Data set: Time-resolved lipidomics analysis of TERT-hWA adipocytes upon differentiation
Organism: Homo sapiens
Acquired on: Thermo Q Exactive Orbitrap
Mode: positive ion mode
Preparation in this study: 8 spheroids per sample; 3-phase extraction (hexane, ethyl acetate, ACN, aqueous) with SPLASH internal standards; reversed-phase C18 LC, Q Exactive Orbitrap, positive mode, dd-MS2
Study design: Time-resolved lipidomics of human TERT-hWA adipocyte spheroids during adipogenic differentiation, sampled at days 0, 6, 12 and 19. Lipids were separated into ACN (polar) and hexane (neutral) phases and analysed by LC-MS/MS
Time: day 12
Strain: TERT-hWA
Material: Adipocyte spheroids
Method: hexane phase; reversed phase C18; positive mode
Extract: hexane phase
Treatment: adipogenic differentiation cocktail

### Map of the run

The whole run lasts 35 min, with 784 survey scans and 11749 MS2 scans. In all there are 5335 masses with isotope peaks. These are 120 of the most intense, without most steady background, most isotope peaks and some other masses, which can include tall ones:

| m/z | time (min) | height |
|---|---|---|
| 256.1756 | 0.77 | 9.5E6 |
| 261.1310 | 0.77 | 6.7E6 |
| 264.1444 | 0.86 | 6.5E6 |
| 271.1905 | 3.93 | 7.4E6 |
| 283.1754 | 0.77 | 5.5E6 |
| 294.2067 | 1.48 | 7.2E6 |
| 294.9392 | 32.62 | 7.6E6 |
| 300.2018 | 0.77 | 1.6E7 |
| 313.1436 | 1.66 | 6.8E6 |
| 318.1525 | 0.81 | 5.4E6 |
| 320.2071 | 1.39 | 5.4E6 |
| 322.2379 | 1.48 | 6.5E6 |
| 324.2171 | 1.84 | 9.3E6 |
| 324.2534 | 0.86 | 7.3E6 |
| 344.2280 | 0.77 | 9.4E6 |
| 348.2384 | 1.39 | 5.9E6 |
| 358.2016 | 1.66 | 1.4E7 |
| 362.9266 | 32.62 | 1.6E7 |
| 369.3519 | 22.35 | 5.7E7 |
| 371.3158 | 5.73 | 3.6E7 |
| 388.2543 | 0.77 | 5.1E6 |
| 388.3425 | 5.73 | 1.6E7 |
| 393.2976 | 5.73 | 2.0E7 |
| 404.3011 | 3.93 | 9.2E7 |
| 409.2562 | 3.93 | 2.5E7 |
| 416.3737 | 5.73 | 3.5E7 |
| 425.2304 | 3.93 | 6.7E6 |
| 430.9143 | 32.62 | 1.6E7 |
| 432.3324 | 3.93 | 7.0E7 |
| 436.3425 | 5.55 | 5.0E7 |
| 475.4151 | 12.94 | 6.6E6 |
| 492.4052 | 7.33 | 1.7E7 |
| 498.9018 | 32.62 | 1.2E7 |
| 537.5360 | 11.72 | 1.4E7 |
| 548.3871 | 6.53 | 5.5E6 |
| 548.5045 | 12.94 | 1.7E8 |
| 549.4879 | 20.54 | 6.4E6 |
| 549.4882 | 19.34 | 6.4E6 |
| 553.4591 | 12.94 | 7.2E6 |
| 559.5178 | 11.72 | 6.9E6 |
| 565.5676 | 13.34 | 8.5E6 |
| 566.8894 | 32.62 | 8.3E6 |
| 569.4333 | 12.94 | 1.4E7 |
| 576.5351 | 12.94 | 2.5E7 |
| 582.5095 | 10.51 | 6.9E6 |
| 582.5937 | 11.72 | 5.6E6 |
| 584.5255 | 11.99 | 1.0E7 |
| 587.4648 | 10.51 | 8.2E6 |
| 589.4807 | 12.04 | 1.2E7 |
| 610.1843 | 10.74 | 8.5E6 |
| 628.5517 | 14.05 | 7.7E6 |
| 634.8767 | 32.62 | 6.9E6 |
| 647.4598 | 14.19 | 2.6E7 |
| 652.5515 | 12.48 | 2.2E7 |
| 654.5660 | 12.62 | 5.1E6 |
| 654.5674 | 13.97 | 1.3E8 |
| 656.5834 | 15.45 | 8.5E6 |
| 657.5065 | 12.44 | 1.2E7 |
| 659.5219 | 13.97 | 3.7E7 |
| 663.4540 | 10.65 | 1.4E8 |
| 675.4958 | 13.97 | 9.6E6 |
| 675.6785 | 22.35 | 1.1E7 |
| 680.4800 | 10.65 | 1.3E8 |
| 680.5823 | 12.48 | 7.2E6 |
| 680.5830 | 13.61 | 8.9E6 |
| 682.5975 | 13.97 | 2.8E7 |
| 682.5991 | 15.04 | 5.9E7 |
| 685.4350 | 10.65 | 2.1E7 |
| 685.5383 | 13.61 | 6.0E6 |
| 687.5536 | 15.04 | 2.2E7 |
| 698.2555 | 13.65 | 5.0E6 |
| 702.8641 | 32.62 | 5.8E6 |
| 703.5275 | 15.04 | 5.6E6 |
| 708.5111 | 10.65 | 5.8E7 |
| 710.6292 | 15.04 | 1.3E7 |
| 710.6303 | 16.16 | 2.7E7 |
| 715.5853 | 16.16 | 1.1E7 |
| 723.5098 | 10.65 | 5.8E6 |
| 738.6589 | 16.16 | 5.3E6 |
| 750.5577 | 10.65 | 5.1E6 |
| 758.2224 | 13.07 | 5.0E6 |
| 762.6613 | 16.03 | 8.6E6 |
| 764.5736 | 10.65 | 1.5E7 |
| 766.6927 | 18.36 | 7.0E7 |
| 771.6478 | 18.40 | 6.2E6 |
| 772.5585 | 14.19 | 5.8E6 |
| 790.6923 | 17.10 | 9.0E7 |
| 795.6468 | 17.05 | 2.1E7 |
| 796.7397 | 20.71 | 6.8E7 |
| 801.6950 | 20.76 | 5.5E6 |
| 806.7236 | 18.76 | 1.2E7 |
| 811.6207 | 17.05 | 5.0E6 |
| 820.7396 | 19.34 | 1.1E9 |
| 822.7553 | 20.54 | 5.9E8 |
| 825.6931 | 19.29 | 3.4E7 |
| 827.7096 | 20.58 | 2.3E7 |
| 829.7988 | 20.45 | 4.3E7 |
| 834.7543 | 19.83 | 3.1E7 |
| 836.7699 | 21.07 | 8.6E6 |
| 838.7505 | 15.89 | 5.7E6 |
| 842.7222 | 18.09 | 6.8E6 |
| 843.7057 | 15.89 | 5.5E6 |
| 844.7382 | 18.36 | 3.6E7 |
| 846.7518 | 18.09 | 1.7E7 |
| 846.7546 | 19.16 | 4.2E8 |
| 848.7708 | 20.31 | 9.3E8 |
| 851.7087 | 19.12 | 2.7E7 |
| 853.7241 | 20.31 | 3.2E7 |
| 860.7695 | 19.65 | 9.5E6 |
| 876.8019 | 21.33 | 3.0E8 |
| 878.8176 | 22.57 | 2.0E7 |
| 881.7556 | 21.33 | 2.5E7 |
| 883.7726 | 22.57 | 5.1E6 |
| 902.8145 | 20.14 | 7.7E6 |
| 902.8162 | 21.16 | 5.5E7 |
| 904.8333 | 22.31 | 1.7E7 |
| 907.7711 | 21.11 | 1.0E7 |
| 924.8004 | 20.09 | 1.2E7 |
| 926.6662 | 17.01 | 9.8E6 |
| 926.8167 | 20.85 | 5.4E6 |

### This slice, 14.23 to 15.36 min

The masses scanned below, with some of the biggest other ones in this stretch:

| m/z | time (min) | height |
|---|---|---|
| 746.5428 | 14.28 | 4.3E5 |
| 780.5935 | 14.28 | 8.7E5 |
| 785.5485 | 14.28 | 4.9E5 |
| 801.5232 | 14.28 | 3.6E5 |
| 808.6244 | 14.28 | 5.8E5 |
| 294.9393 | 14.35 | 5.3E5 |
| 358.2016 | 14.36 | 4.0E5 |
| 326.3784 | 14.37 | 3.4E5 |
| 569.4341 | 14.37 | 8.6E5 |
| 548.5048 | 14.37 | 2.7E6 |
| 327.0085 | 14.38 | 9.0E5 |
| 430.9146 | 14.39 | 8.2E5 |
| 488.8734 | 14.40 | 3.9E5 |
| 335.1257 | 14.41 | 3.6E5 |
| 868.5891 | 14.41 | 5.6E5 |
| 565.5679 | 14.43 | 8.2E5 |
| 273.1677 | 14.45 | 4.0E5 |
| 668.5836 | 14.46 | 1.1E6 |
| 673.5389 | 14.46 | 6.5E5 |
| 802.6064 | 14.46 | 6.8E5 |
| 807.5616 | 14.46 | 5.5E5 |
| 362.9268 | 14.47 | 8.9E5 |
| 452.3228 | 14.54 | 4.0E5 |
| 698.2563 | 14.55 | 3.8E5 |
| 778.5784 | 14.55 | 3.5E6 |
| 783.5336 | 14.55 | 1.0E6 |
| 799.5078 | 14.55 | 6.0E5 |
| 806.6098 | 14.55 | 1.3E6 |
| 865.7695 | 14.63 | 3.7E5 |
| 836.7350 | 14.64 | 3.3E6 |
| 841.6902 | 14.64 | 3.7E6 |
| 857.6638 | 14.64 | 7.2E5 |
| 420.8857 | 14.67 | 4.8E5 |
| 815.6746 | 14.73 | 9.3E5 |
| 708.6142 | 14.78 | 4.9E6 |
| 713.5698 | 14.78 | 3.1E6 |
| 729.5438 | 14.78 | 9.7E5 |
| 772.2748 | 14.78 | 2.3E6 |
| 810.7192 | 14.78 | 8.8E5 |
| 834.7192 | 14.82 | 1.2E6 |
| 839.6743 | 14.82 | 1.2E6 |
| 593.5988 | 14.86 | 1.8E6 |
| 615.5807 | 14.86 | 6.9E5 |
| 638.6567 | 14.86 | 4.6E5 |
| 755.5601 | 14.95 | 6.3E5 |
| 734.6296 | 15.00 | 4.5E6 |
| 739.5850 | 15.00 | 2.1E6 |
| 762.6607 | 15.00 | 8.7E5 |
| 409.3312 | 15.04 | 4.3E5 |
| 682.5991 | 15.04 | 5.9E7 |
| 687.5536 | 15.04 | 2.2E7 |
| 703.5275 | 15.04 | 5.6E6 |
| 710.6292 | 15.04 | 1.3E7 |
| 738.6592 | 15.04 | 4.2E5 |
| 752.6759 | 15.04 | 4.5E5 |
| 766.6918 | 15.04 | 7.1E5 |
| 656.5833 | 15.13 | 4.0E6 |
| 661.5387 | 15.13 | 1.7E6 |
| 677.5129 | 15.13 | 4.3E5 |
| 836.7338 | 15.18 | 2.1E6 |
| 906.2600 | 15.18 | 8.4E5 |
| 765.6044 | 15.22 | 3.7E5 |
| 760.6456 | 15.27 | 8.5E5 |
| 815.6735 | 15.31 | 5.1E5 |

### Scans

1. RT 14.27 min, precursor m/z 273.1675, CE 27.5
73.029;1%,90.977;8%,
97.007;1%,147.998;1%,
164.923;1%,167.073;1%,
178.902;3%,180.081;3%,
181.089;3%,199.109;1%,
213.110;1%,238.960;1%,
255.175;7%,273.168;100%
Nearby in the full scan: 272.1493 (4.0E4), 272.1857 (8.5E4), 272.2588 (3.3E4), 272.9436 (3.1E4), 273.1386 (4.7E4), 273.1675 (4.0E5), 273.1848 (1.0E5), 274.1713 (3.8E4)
Composition C12H26NaO5+; not identified further. Another ion of the same compound would help confirm this.

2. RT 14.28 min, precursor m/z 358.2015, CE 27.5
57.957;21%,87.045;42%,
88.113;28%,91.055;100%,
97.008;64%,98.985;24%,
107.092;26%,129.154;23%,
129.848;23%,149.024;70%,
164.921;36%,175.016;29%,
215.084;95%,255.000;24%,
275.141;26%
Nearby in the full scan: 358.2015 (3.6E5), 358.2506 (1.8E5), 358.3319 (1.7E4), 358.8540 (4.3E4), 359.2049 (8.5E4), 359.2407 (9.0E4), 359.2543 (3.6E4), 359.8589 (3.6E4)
Tentative composition C21H28NO4+. This scan alone may not settle the call. Much of the strong signal is not assigned to this ion.

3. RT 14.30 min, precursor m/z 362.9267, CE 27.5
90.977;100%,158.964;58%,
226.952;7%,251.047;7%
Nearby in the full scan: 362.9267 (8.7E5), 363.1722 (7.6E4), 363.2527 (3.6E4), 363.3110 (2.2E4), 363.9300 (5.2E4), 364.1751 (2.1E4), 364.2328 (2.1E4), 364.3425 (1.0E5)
Likely salt cluster ion.

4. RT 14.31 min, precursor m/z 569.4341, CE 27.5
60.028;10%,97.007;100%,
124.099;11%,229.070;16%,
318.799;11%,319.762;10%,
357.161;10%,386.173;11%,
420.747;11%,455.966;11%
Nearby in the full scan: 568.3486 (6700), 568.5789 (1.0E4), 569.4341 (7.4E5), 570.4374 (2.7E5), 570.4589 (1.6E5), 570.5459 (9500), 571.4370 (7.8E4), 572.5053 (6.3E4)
Composition C35H62KO3+; not identified further. Another ion of the same compound would help confirm this. Much of the strong signal is not assigned to this ion.

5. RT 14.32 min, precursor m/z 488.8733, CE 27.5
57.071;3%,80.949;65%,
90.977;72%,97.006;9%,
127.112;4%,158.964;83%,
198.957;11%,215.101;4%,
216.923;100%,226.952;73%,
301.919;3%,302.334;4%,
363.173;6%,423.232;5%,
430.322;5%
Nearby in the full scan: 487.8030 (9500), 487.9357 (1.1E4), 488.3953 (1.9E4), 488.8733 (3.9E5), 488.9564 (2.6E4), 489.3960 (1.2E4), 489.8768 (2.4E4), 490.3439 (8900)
Likely inorganic or metal-containing ion.

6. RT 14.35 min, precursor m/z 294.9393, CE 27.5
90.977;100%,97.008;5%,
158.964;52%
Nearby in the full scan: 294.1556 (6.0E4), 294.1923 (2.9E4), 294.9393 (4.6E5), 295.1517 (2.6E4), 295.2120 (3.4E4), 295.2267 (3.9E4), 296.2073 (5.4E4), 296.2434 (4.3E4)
Likely salt cluster ion.

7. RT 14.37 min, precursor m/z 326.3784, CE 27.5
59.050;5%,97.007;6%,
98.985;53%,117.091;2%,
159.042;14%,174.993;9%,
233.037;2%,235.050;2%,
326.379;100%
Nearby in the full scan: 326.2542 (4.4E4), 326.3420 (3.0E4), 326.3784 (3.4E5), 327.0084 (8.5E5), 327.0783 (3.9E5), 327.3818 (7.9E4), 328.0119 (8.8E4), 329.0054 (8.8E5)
Tentative composition C22H48N+. This spectrum alone may not be enough to confirm it.

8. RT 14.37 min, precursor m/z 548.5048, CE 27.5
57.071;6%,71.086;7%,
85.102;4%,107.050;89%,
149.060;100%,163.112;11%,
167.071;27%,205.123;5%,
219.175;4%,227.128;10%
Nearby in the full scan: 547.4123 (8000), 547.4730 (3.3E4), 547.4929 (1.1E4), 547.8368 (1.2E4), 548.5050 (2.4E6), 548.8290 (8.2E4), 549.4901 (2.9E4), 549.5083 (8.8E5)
[M+NH4]+ of C35H62O3; probably Irganox 1076, CCCCCCCCCCCCCCCCCCOC(=O)CCc1cc(C(C)(C)C)c(O)c(C(C)(C)C)c1 or a near isomer. Class: Fatty Acyls.
Peaks: 57.071 = C4H9+ | 71.086 = C5H11+ | 85.102 = C6H13+ | 107.050 = C7H7O+ | 149.060 = C9H9O2+ | 163.112 = C11H15O+ | 167.071 = C9H11O3+ | 205.123 = C13H17O2+

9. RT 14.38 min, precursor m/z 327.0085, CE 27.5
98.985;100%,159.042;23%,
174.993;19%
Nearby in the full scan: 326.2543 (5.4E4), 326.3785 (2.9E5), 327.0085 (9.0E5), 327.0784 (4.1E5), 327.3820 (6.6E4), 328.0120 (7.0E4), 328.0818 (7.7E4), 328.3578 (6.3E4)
Tentative composition C9H19Cl3O4P+.

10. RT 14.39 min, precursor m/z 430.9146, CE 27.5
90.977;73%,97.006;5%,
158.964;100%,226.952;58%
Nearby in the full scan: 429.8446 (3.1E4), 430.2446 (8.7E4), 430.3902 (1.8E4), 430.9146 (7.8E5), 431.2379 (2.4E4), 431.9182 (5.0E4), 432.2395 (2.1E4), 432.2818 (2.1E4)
Likely salt cluster ion.

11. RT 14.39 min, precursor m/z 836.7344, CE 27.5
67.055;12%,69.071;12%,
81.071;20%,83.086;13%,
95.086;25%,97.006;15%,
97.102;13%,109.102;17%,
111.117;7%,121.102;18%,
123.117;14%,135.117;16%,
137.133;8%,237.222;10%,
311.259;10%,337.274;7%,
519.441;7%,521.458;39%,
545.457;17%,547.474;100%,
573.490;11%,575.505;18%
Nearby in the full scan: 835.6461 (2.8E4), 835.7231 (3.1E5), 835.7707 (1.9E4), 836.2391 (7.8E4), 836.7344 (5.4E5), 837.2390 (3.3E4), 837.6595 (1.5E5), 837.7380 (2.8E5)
Ion C51H98NO7+, likely [M+NH4]+ of C51H94O7; structure open. Class: Glycerolipids.
Peaks: 67.055 = C5H7+ | 69.071 = C5H9+ | 81.071 = C6H9+ | 83.086 = C6H11+ | 95.086 = C7H11+ | 97.102 = C7H13+ | 109.102 = C8H13+ | 111.117 = C8H15+ | 121.102 = C9H13+ | 123.117 = C9H15+ | 135.117 = C10H15+ | 137.133 = C10H17+ | 237.222 = C16H29O+ | 311.259 = C19H35O3+ | 337.274 = C21H37O3+ | 521.458 = C33H61O4+ | 547.474 = C35H63O4+ | 575.505 = C37H67O4+

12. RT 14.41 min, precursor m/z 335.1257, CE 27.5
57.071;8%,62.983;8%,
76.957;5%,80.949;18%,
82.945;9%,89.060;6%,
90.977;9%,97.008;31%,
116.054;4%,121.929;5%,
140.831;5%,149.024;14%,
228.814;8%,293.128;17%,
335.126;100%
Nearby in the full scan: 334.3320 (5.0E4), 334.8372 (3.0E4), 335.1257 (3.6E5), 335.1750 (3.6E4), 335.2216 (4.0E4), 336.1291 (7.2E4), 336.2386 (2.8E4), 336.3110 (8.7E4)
Composition C19H20NaO4+; not identified further. Another ion of the same compound would help confirm this.

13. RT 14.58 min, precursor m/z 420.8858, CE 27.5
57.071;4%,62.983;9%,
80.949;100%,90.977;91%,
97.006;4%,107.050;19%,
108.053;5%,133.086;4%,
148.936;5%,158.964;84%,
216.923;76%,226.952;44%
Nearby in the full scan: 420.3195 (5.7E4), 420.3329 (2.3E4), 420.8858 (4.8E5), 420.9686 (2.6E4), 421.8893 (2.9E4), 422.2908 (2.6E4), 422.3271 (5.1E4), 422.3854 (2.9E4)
Likely inorganic or metal-containing ion.

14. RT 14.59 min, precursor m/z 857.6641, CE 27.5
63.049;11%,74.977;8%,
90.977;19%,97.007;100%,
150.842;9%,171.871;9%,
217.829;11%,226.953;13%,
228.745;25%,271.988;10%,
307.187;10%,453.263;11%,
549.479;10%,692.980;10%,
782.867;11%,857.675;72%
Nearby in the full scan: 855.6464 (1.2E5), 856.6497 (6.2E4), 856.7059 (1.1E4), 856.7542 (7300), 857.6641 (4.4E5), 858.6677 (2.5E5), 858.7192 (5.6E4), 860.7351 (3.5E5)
This mass peaks at the same time as that of scan 11, and the two masses fit one molecule, C51H94O7, as [M+NH4]+ there and [M+K]+ here. So this ion is probably C51H94KO7+.

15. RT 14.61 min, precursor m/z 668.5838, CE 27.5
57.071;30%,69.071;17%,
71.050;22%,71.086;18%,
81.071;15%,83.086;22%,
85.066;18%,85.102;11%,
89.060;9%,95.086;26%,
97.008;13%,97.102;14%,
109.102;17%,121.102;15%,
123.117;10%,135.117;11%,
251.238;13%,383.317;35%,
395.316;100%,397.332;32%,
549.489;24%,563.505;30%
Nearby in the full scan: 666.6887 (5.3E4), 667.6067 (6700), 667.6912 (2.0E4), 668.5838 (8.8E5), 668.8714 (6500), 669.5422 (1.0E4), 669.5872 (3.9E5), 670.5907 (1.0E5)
Tentative composition C40H78NO6+.
Peaks: 57.071 = C4H9+ | 69.071 = C5H9+ | 71.050 = C4H7O+ | 71.086 = C5H11+ | 81.071 = C6H9+ | 83.086 = C6H11+ | 85.066 = C5H9O+ | 85.102 = C6H13+ | 95.086 = C7H11+ | 97.102 = C7H13+ | 109.102 = C8H13+ | 121.102 = C9H13+ | 123.117 = C9H15+ | 135.117 = C10H15+ | 251.238 = C17H31O+ | 383.317 = C23H43O4+ | 395.316 = C24H43O4+ | 397.332 = C24H45O4+ | 549.489 = C35H65O4+ | 563.505 = C36H67O4+

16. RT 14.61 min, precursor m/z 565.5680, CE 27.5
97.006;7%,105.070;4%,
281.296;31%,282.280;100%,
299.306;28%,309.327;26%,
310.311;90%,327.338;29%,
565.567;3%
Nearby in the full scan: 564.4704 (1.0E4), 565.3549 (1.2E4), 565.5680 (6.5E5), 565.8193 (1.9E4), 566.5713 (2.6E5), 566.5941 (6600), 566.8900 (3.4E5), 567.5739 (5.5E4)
[M+H]+ of C36H72N2O2; probably N-[2-(hexadecanoylamino)ethyl]octadecanamide, CCCCCCCCCCCCCCCCCC(=O)NCCNC(=O)CCCCCCCCCCCCCCC or a near isomer. Class: Fatty Acyls.
Peaks: 281.296 = C18H37N2+ | 282.280 = C18H36NO+ | 299.306 = C18H39N2O+ | 309.327 = C20H41N2+ | 310.311 = C20H40NO+ | 327.338 = C20H43N2O+ | 565.567 = C36H73N2O2+ (precursor)

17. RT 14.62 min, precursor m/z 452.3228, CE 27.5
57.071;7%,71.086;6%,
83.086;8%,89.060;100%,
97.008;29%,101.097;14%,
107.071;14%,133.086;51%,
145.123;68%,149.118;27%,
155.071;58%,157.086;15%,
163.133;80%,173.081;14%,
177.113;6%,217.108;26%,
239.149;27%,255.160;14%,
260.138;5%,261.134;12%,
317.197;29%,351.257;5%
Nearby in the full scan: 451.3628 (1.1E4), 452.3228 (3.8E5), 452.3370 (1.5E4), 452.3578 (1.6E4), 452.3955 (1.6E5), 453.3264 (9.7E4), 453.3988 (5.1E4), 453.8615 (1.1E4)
Likely Bis[2-(2-butoxyethoxy)ethyl] hexandioate, CCCCOCCOCCOC(=O)CCCCC(=O)OCCOCCOCCCC (C22H42O8, [M+NH4]+).
Peaks: 57.071 = C4H9+ (piece *CCCC) | 71.086 = C5H11+ | 83.086 = C6H11+ | 89.060 = C4H9O2+ | 101.097 = C6H13O+ (piece *CCOCCCC) | 107.071 = C4H11O3+ | 133.086 = C6H13O3+ | 145.123 = C8H17O2+ (piece *CCOCCOCCCC) | 149.118 = C7H17O3+ | 155.071 = C8H11O3+ | 157.086 = C8H13O3+ | 163.133 = C8H19O3+ (piece *OCCOCCOCCCC) | 173.081 = C8H13O4+ | 177.113 = C8H17O4+ | 217.108 = C10H17O5+ | 239.149 = C10H23O6+
Chance of each structure for C22H42O8 [M+NH4]+: Bis[2-(2-butoxyethoxy)ethyl] hexandioate, CCCCOCCOCCOC(=O)CCCCC(=O)OCCOCCOCCCC: 0.72 | something else: 0.28

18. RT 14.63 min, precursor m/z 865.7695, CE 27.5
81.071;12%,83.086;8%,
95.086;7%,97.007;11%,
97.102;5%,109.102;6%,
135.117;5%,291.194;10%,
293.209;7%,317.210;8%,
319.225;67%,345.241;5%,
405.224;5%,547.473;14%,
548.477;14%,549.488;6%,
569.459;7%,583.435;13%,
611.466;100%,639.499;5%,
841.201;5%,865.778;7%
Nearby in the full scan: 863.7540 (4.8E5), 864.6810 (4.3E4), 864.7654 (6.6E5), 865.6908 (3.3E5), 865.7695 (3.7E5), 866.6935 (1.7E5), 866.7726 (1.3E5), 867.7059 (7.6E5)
By mass alone: 109.102 C8H13+, 95.086 C7H11+, 83.086 C6H11+, 81.071 C6H9+. Formula: undetermined. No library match.

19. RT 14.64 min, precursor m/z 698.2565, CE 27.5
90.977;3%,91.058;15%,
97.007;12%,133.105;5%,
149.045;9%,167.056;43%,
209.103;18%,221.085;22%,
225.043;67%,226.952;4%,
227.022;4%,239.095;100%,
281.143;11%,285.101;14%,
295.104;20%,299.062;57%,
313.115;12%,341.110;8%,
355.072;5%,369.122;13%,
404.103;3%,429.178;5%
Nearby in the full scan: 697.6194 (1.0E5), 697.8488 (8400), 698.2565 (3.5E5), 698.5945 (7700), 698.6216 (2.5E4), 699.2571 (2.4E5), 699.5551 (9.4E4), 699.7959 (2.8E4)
Likely siloxane background ion.

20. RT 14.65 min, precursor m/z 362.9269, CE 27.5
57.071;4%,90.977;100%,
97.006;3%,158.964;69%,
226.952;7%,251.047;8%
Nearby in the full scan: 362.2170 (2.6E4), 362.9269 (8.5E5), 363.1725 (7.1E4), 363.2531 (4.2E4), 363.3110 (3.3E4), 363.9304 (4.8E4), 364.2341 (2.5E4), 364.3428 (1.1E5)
Likely salt cluster ion.

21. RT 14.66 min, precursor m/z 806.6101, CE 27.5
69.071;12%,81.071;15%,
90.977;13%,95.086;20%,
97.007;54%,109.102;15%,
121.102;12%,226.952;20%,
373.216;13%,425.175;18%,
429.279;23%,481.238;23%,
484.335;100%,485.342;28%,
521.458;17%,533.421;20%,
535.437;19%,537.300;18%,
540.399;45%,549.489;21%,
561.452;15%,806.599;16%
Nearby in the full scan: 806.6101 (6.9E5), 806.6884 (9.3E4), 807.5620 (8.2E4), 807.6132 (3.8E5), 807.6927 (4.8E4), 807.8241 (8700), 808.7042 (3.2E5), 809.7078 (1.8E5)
By mass alone: 121.102 C9H13+, 109.102 C8H13+, 95.086 C7H11+, 81.071 C6H9+, 69.071 C5H9+. Formula: undetermined. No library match.

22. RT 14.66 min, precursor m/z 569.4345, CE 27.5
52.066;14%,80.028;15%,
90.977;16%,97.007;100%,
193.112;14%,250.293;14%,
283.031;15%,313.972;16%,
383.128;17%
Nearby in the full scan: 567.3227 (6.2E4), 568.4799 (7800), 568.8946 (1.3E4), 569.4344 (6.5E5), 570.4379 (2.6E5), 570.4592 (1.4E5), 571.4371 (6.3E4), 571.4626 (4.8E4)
Composition C35H62KO3+; not identified further. Another ion of the same compound would help confirm this. Much of the strong signal is not assigned to this ion.

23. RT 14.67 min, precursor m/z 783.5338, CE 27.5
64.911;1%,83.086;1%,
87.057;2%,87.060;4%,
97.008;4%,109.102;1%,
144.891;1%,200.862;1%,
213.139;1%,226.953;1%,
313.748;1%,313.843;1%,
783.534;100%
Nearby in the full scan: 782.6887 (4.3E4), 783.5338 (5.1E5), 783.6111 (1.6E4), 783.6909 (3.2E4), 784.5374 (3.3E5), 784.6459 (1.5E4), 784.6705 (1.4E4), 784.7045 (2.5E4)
By mass alone: 109.102 C8H13+, 83.086 C6H11+. Formula: undetermined. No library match.

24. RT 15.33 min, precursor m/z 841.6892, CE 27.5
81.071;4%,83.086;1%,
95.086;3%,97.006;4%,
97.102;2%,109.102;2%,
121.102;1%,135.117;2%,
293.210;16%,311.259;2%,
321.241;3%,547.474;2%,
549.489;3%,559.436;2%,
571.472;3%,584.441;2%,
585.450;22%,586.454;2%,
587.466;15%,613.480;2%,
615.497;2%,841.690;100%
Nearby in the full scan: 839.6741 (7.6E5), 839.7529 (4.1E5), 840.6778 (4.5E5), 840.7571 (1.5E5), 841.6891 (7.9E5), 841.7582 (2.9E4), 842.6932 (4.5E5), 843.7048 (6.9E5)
This mass peaks at the same time as that of scan 11, and together they fit one molecule, C51H94O7, as [M+NH4]+ there and [M+Na]+ here. The ion is then C51H94NaO7+.
Peaks: 81.071 = C6H9+ | 83.086 = C6H11+ | 95.086 = C7H11+ | 97.102 = C7H13+ | 109.102 = C8H13+ | 121.102 = C9H13+ | 135.117 = C10H15+ | 293.210 = C16H30NaO3+ | 311.259 = C19H35O3+ | 321.241 = C18H34NaO3+ | 559.436 = C33H60NaO5+ | 571.472 = C35H64NaO4+ | 585.450 = C35H62NaO5+ | 587.466 = C35H64NaO5+ | 615.497 = C37H68NaO5+ | 841.690 = C51H94NaO7+ (precursor)

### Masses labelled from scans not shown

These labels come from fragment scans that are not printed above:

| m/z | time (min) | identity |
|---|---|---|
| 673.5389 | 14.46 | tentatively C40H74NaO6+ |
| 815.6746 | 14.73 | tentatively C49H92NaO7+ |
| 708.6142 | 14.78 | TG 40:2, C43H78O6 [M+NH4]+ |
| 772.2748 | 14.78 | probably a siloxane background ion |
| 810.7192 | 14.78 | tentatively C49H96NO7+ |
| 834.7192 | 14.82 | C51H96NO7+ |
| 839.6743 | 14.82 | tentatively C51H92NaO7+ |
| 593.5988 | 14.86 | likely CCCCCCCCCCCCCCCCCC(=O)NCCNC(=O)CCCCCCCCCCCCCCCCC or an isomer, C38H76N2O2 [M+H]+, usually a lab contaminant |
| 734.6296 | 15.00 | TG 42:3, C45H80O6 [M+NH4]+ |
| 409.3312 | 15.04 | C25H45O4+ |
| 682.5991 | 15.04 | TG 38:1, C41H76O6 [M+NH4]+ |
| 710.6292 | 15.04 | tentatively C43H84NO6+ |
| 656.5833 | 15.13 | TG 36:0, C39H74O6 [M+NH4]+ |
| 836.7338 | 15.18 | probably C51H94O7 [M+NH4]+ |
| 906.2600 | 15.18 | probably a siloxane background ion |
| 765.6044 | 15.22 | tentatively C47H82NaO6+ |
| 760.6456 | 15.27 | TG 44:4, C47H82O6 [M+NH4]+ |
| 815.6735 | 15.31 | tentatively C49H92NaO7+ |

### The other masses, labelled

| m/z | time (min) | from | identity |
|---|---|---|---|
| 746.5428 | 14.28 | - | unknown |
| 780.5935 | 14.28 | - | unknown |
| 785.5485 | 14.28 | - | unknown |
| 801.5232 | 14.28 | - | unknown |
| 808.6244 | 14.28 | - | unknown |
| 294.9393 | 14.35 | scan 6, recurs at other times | probably a salt cluster ion (perhaps background, or a peak's tail) |
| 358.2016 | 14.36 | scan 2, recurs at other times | tentatively C21H28NO4+ (the spectrum may be mixed) (perhaps background, or a peak's tail) |
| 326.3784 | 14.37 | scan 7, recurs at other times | tentatively C22H48N+ (perhaps background, or a peak's tail) |
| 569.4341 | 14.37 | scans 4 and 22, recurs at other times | probably C35H62KO3+ (the spectrum may be mixed) (perhaps background, or a peak's tail) |
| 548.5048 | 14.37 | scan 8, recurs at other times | likely Irganox 1076 or an isomer, C35H62O3 [M+NH4]+, usually a lab contaminant (perhaps background, or a peak's tail) |
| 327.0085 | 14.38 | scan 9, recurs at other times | tentatively C9H19Cl3O4P+ (perhaps background, or a peak's tail) |
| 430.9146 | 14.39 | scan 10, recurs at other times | probably a salt cluster ion (perhaps background, or a peak's tail) |
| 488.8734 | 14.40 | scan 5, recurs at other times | probably an inorganic or metal-containing ion (perhaps background, or a peak's tail) |
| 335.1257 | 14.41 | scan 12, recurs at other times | probably C19H20NaO4+ (perhaps background, or a peak's tail) |
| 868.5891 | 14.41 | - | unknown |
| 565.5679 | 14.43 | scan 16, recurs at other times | likely N-[2-(hexadecanoylamino)ethyl]octadecanamide or an isomer, C36H72N2O2 [M+H]+, usually a lab contaminant (perhaps background, or a peak's tail) |
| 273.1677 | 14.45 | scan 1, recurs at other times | probably C12H26NaO5+ (perhaps background, or a peak's tail) |
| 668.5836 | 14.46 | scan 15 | tentatively C40H78NO6+ |
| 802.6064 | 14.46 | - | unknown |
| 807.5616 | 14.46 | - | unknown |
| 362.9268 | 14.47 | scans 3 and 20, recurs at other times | probably a salt cluster ion (perhaps background, or a peak's tail) |
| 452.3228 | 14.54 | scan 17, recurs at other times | likely Bis[2-(2-butoxyethoxy)ethyl] hexandioate, C22H42O8 [M+NH4]+, usually a lab contaminant (perhaps background, or a peak's tail) |
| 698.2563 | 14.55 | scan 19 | probably a siloxane background ion |
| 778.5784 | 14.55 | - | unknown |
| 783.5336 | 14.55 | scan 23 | unknown |
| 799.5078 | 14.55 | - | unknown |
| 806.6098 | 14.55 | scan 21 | unknown |
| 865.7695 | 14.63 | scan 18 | unknown |
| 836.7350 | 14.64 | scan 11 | probably C51H94O7 [M+NH4]+ |
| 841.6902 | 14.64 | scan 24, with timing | probably [M+Na]+ of the molecule that gives 836.7350 (C51H94O7) |
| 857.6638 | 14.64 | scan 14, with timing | probably [M+K]+ of the molecule that gives 836.7350 (C51H94O7) |
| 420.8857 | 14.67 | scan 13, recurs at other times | probably an inorganic or metal-containing ion (perhaps background, or a peak's tail) |
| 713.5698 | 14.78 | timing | probably [M+Na]+ of the molecule that gives 708.6142 (TG 40:2) |
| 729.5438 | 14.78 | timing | probably [M+K]+ of the molecule that gives 708.6142 (TG 40:2) |
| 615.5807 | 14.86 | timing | probably [M+Na]+ of the molecule that gives 593.5988 (C38H76N2O2), usually a lab contaminant |
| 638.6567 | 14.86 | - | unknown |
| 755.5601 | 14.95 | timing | probably [M+K]+ of the molecule that gives 734.6296 (TG 42:3) |
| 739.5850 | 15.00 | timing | probably [M+Na]+ of the molecule that gives 734.6296 (TG 42:3) |
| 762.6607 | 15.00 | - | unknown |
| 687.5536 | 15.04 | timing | probably [M+Na]+ of the molecule that gives 682.5991 (TG 38:1) |
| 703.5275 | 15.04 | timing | probably [M+K]+ of the molecule that gives 682.5991 (TG 38:1) |
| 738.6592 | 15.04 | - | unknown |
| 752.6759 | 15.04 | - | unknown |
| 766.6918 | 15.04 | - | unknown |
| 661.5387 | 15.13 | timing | probably [M+Na]+ of the molecule that gives 656.5833 (TG 36:0) |
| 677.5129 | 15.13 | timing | probably [M+K]+ of the molecule that gives 656.5833 (TG 36:0) |

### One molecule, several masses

- At 14.64 min, 3 masses probably come from one molecule, C51H94O7: 836.7350 [M+NH4]+, 841.6902 [M+Na]+ and 857.6638 [M+K]+.
- At 14.78 min, 3 masses probably come from one molecule, TG 40:2 (C43H78O6): 708.6142 [M+NH4]+, 713.5698 [M+Na]+ and 729.5438 [M+K]+.
- At 14.86 min, 2 masses probably come from one molecule, likely CCCCCCCCCCCCCCCCCC(=O)NCCNC(=O)CCCCCCCCCCCCCCCCC or an isomer (C38H76N2O2), usually a lab contaminant: 593.5988 [M+H]+ and 615.5807 [M+Na]+.
- At 15.00 min, 3 masses probably come from one molecule, TG 42:3 (C45H80O6): 734.6296 [M+NH4]+, 739.5850 [M+Na]+ and 755.5601 [M+K]+.
- At 15.04 min, 3 masses probably come from one molecule, TG 38:1 (C41H76O6): 682.5991 [M+NH4]+, 687.5536 [M+Na]+ and 703.5275 [M+K]+.
- At 15.13 min, 3 masses probably come from one molecule, TG 36:0 (C39H74O6): 656.5833 [M+NH4]+, 661.5387 [M+Na]+ and 677.5129 [M+K]+.